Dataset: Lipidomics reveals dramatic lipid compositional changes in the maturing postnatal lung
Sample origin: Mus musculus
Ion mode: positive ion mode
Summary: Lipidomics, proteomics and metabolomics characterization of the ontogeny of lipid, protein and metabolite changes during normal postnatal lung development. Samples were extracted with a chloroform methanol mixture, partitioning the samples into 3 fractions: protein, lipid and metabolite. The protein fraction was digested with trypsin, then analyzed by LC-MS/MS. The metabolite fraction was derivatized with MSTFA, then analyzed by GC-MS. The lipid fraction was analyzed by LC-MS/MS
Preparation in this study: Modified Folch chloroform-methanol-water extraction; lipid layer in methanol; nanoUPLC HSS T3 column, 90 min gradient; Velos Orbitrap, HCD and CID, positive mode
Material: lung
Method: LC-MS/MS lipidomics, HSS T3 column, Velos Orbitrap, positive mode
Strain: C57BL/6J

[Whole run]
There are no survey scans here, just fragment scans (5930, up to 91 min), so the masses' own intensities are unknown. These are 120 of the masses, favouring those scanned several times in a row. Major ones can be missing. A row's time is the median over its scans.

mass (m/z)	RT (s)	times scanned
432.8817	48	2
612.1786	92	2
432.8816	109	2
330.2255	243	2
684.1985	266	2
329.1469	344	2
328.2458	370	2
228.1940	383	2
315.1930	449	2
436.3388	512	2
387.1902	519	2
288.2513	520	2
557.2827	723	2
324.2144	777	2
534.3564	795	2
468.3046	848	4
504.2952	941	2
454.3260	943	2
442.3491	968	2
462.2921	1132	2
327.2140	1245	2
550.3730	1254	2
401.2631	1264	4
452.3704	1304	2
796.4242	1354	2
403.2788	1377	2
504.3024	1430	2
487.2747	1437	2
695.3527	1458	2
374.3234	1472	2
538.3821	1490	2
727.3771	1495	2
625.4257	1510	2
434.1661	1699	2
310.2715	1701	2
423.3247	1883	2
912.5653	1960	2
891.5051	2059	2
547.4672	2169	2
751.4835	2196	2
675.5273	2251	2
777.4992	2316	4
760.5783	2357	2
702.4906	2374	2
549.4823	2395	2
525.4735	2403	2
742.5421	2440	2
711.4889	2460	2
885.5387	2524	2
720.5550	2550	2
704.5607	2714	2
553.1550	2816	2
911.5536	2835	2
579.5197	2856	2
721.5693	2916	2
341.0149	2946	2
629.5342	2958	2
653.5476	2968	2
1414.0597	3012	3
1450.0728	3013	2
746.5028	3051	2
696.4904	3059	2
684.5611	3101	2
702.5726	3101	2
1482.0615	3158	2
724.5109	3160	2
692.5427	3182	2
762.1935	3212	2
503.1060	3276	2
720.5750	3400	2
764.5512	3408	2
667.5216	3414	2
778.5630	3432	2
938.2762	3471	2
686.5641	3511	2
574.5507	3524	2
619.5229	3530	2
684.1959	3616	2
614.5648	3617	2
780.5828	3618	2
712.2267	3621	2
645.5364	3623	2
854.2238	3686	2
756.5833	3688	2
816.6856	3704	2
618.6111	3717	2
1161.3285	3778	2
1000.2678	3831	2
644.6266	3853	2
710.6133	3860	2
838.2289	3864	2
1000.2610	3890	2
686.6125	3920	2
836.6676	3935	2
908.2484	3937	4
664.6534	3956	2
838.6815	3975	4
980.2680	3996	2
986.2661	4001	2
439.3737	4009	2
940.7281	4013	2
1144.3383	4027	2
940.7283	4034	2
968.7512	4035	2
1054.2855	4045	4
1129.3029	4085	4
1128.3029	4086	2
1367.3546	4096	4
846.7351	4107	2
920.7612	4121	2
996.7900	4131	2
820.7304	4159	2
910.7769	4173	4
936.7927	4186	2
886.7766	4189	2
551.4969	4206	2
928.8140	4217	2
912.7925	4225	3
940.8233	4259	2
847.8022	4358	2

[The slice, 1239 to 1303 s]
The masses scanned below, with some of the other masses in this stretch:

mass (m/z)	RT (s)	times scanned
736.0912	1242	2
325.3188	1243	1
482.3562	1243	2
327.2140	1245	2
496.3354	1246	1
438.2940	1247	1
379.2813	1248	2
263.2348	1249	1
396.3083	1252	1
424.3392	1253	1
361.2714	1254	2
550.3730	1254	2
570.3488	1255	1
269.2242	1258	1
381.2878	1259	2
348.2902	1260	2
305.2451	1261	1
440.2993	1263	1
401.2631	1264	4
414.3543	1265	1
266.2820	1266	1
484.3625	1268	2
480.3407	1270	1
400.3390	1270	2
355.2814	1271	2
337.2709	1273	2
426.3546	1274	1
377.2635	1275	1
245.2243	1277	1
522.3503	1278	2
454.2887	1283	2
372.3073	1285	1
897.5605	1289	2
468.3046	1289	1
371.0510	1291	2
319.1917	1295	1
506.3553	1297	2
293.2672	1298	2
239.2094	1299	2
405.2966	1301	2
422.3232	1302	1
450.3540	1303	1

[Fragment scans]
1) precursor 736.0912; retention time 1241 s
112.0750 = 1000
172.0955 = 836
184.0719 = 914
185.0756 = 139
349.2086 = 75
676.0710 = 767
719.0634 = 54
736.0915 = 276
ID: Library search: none. Formula: undetermined. Neutral losses: C2H4O2 to 676.0710. By mass alone: 112.0750 C6H10NO+.

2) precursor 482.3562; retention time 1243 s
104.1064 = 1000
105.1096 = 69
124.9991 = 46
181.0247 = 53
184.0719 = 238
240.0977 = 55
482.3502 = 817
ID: Lipid LPC O-16:0 (C24H52NO6P, [M+H]+), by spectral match.
Assigned peaks:
  240.0977 C8H19NO5P+
  184.0719 C5H15NO4P+
  181.0247 C5H10O5P+
  124.9991 C2H6O4P+
  104.1064 C5H14NO+

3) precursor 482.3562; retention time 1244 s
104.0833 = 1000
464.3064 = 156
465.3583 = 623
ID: The ion is C24H53NO6P+. This scan alone may not settle the call. (p = 0.98)

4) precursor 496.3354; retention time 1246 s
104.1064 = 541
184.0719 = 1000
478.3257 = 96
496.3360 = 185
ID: LPC 16:0, C24H50NO7P, [M+H]+; lysophosphatidylcholine by its class-specific fragments.
Assigned peaks:
  496.3360 precursor
  478.3257 C24H49NO6P+ loss of H2O
  184.0719 C5H15NO4P+
  104.1064 C5H14NO+

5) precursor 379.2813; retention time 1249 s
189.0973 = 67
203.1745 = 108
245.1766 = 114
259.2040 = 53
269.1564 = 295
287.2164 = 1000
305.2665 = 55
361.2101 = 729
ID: The ion is C23H39O4+. This scan alone may not settle the call. Some main peaks are unassigned, so the spectrum may be mixed.

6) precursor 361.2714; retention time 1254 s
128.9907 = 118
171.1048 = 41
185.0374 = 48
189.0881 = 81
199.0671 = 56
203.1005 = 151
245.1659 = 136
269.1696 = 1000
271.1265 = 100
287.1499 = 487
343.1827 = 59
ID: The ion is C23H37O3+. This scan alone may not settle the call. Some main peaks are unassigned, so the spectrum may be mixed.

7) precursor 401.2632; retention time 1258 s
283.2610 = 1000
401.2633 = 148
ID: A weak lead: MG 20:4, C23H38O4, [M+Na]+. Another ion of the same compound would help confirm this. (p = 0.77).
Assigned peaks:
  401.2633 precursor
  283.2610 C18H35O2+

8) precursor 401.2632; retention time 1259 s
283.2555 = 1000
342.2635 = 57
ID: The ion is C23H38NaO4+. Another ion of the same compound would help confirm this. Some main peaks are unassigned, so the spectrum may be mixed.

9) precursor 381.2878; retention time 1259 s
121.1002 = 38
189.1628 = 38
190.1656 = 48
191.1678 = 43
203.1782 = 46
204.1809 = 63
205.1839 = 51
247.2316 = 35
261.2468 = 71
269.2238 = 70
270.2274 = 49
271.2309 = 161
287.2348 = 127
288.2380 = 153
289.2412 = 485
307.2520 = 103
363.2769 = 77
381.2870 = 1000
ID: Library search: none. Formula: undetermined. Neutral losses: H2O to 363.2769. By mass alone: 121.1002 C9H13+.

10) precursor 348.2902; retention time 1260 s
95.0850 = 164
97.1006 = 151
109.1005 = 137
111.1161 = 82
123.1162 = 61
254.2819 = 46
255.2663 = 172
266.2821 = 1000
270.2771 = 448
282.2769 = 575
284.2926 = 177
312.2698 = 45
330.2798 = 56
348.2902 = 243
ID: Ion C19H42NO2S+, likely [M+H]+ of C19H41NO2S; structure open. (p = 0.93).
Assigned peaks:
  348.2902 precursor
  330.2798 C19H40NOS+ loss of H2O
  312.2698 C19H38NS+ loss of 2 H2O
  284.2926 C18H38NO+ loss of CH4OS
  282.2769 C18H36NO+
  270.2771 C17H36NO+ loss of C2H6OS
  266.2821 C18H36N+
  255.2663 C17H35O+ loss of C2H7NOS
  254.2819 C17H36N+ loss of C2H6O2S
  123.1162 C9H15+
  111.1161 C8H15+
  109.1005 C8H13+
  97.1006 C7H13+
  95.0850 C7H11+

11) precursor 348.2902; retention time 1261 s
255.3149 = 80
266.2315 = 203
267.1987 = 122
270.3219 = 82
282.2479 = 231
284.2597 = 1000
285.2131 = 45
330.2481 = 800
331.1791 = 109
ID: The ion is C19H42NO2S+. This scan alone may not settle the call. Some main peaks are unassigned, so the spectrum may be mixed.

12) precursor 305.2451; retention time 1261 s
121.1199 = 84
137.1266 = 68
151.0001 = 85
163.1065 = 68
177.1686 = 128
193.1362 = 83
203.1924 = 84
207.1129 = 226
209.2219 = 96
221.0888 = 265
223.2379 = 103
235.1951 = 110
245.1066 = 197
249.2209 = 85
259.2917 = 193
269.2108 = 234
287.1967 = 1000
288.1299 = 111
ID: Tentative composition C20H33O2+. Some main peaks are unassigned, so the spectrum may be mixed.

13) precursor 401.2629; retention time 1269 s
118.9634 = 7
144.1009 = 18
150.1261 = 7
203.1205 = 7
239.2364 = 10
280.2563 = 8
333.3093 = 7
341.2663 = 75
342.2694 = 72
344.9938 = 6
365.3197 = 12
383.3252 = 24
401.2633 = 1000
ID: The ion is C23H38NaO4+. Another ion of the same compound would help confirm this.

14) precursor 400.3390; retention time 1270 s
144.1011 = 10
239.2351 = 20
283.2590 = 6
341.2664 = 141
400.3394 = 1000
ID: The ion is C23H46NO4+. (p = 1.00).
Assigned peaks:
  400.3394 precursor
  341.2664 C20H37O4+ loss of C3H9N
  239.2351 C16H31O+
  144.1011 C7H14NO2+

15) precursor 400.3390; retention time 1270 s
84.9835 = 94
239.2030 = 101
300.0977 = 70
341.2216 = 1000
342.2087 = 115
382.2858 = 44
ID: Tentative composition C23H46NO4+. This scan alone may not settle the call. Some main peaks are unassigned, so the spectrum may be mixed.

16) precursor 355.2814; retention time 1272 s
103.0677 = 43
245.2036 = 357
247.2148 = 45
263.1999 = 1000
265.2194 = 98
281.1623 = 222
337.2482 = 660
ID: The ion is C21H39O4+. This scan alone may not settle the call. Some main peaks are unassigned, so the spectrum may be mixed.

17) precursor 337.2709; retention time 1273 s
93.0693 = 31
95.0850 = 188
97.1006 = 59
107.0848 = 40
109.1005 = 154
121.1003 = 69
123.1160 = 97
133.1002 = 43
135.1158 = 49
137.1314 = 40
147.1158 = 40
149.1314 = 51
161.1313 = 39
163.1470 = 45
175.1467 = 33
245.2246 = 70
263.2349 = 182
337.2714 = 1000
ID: The ion is C21H37O3+. (p = 1.00).
Assigned peaks:
  337.2714 precursor
  263.2349 C18H31O+ loss of C3H6O2
  245.2246 C18H29+ loss of C3H8O3
  175.1467 C13H19+
  163.1470 C12H19+
  161.1313 C12H17+
  149.1314 C11H17+
  147.1158 C11H15+
  137.1314 C10H17+
  135.1158 C10H15+
  133.1002 C10H13+
  123.1160 C9H15+
  121.1003 C9H13+
  109.1005 C8H13+
  107.0848 C8H11+
  97.1006 C7H13+
  95.0850 C7H11+
  93.0693 C7H9+

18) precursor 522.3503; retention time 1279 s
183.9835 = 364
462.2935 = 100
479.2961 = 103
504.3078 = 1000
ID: The ion is C26H53NO7P+. This scan alone may not settle the call. Some main peaks are unassigned, so the spectrum may be mixed.

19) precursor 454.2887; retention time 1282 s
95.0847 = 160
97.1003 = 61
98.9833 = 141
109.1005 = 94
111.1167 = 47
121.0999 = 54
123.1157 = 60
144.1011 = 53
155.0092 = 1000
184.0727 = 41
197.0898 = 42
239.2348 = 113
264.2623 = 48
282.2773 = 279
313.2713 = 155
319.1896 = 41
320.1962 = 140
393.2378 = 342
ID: Likely the lipid LPE 16:0 (C21H44NO7P, [M+H]+). (p = 0.78).
Assigned peaks:
  393.2378 C19H38O6P+ loss of C2H7NO
  320.1962 C15H31NO4P+
  313.2713 C19H37O3+
  282.2773 C18H36NO+
  239.2348 C16H31O+
  184.0727 C5H15NO4P+
  155.0092 C3H8O5P+
  144.1011 C7H14NO2+
  123.1157 C9H15+
  121.0999 C9H13+
  111.1167 C8H15+
  109.1005 C8H13+
  98.9833 H4O4P+
  97.1003 C7H13+
  95.0847 C7H11+

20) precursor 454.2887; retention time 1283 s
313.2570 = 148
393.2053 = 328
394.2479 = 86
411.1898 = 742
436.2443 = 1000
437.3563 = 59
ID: The ion is C21H45NO7P+. This scan alone may not settle the call. Some main peaks are unassigned, so the spectrum may be mixed.

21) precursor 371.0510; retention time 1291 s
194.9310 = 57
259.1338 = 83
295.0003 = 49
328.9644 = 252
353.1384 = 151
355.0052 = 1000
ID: Likely metal adduct ion. This scan alone may not settle the call. (p = 0.76)

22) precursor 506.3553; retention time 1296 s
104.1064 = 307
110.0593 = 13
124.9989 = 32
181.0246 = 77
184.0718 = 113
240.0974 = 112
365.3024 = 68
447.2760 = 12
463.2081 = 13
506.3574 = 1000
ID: Ion C26H53NO6P+, likely [M+H]+ of C26H52NO6P; structure open. (p = 0.98).
Assigned peaks:
  506.3574 precursor
  365.3024 C23H41O3+
  240.0974 C8H19NO5P+
  184.0718 C5H15NO4P+
  181.0246 C5H10O5P+
  124.9989 C2H6O4P+
  110.0593 C6H8NO+
  104.1064 C5H14NO+

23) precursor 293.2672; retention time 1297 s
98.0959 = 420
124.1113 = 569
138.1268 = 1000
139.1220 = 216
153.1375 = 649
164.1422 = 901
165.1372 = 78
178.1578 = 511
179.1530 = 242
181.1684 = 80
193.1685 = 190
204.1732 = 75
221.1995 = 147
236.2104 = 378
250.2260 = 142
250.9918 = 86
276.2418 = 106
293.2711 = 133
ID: Ion C17H33N4+, likely [M+H]+ of C17H32N4; structure open. (p = 0.95).
Assigned peaks:
  293.2711 precursor
  276.2418 C17H30N3+ loss of NH3
  250.2260 C15H28N3+ loss of C2H5N
  236.2104 C14H26N3+ loss of C3H7N
  221.1995 C14H25N2+ loss of C3H8N2
  204.1732 C14H22N+ loss of C3H11N3
  193.1685 C12H21N2+
  181.1684 C11H21N2+
  179.1530 C11H19N2+
  178.1578 C12H20N+
  165.1372 C10H17N2+
  164.1422 C11H18N+
  153.1375 C9H17N2+
  139.1220 C8H15N2+
  138.1268 C9H16N+
  124.1113 C8H14N+
  98.0959 C6H12N+

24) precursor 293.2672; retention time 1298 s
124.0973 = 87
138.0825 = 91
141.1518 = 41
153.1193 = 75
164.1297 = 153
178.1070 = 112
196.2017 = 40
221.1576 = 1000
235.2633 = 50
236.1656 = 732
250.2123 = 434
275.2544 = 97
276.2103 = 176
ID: The ion is C17H33N4+. This scan alone may not settle the call. Some main peaks are unassigned, so the spectrum may be mixed.

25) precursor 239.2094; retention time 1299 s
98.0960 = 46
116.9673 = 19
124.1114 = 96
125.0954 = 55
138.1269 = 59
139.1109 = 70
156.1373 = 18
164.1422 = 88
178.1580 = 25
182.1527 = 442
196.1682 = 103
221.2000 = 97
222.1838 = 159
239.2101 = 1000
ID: Ion C14H27N2O+, likely [M+H]+ of C14H26N2O; structure open. (p = 0.72).
Assigned peaks:
  239.2101 precursor
  222.1838 C14H24NO+ loss of NH3
  221.2000 C14H25N2+ loss of H2O
  196.1682 C12H22NO+ loss of C2H5N
  182.1527 C11H20NO+ loss of C3H7N
  178.1580 C12H20N+ loss of C2H7NO
  164.1422 C11H18N+ loss of C3H9NO
  156.1373 C9H18NO+ loss of C5H9N
  139.1109 C9H15O+
  138.1269 C9H16N+
  125.0954 C8H13O+
  124.1114 C8H14N+
  98.0960 C6H12N+

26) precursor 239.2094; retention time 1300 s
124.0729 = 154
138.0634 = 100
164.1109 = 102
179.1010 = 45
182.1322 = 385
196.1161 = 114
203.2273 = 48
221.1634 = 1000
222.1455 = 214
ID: The ion is C14H27N2O+. This scan alone may not settle the call. Some main peaks are unassigned, so the spectrum may be mixed.

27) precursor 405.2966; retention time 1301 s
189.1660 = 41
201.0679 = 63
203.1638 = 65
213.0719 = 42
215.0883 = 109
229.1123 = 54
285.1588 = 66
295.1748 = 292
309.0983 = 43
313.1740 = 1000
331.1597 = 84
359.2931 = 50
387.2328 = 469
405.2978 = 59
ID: The ion is C25H41O4+. This scan alone may not settle the call. Some main peaks are unassigned, so the spectrum may be mixed.

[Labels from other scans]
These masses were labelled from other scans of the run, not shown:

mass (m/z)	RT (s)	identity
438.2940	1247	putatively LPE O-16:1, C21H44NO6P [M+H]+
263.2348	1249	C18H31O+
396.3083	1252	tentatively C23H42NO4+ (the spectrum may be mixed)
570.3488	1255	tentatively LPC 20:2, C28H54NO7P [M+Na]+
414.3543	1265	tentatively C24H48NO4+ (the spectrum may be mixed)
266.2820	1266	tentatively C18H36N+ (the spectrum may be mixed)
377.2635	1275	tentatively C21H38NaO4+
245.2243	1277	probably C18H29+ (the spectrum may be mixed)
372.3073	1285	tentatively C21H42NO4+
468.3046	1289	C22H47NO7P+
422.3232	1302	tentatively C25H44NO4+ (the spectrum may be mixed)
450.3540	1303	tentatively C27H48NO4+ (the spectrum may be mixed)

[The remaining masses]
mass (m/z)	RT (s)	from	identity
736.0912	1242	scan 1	unknown
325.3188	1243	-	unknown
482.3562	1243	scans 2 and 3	putatively LPC O-16:0, C24H52NO6P [M+H]+
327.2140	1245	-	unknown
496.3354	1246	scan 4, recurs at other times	LPC 16:0, C24H50NO7P [M+H]+ (perhaps background, or a peak's tail)
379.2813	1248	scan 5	probably C23H39O4+ (the spectrum may be mixed)
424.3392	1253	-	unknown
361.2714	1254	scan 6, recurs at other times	probably C23H37O3+ (the spectrum may be mixed) (perhaps background, or a peak's tail)
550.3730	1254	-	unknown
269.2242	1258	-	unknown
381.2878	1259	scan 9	unknown
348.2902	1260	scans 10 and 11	probably C19H41NO2S [M+H]+
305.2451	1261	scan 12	tentatively C20H33O2+ (the spectrum may be mixed)
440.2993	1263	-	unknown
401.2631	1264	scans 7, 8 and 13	tentatively MG 20:4, C23H38O4 [M+Na]+
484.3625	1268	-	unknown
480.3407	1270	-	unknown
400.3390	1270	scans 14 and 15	C23H46NO4+
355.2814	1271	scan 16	probably C21H39O4+ (the spectrum may be mixed)
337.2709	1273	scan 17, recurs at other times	C21H37O3+ (perhaps background, or a peak's tail)
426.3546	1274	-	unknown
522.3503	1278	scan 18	probably C26H53NO7P+ (the spectrum may be mixed)
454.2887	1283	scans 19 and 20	likely LPE 16:0, C21H44NO7P [M+H]+
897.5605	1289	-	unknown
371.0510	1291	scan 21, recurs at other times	probably a metal adduct ion (perhaps background, or a peak's tail)
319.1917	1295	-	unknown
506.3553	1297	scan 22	probably C26H52NO6P [M+H]+
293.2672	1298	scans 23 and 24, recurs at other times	probably C17H32N4 [M+H]+ (perhaps background, or a peak's tail)
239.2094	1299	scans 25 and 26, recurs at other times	probably C14H26N2O [M+H]+ (perhaps background, or a peak's tail)
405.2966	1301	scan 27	probably C25H41O4+ (the spectrum may be mixed)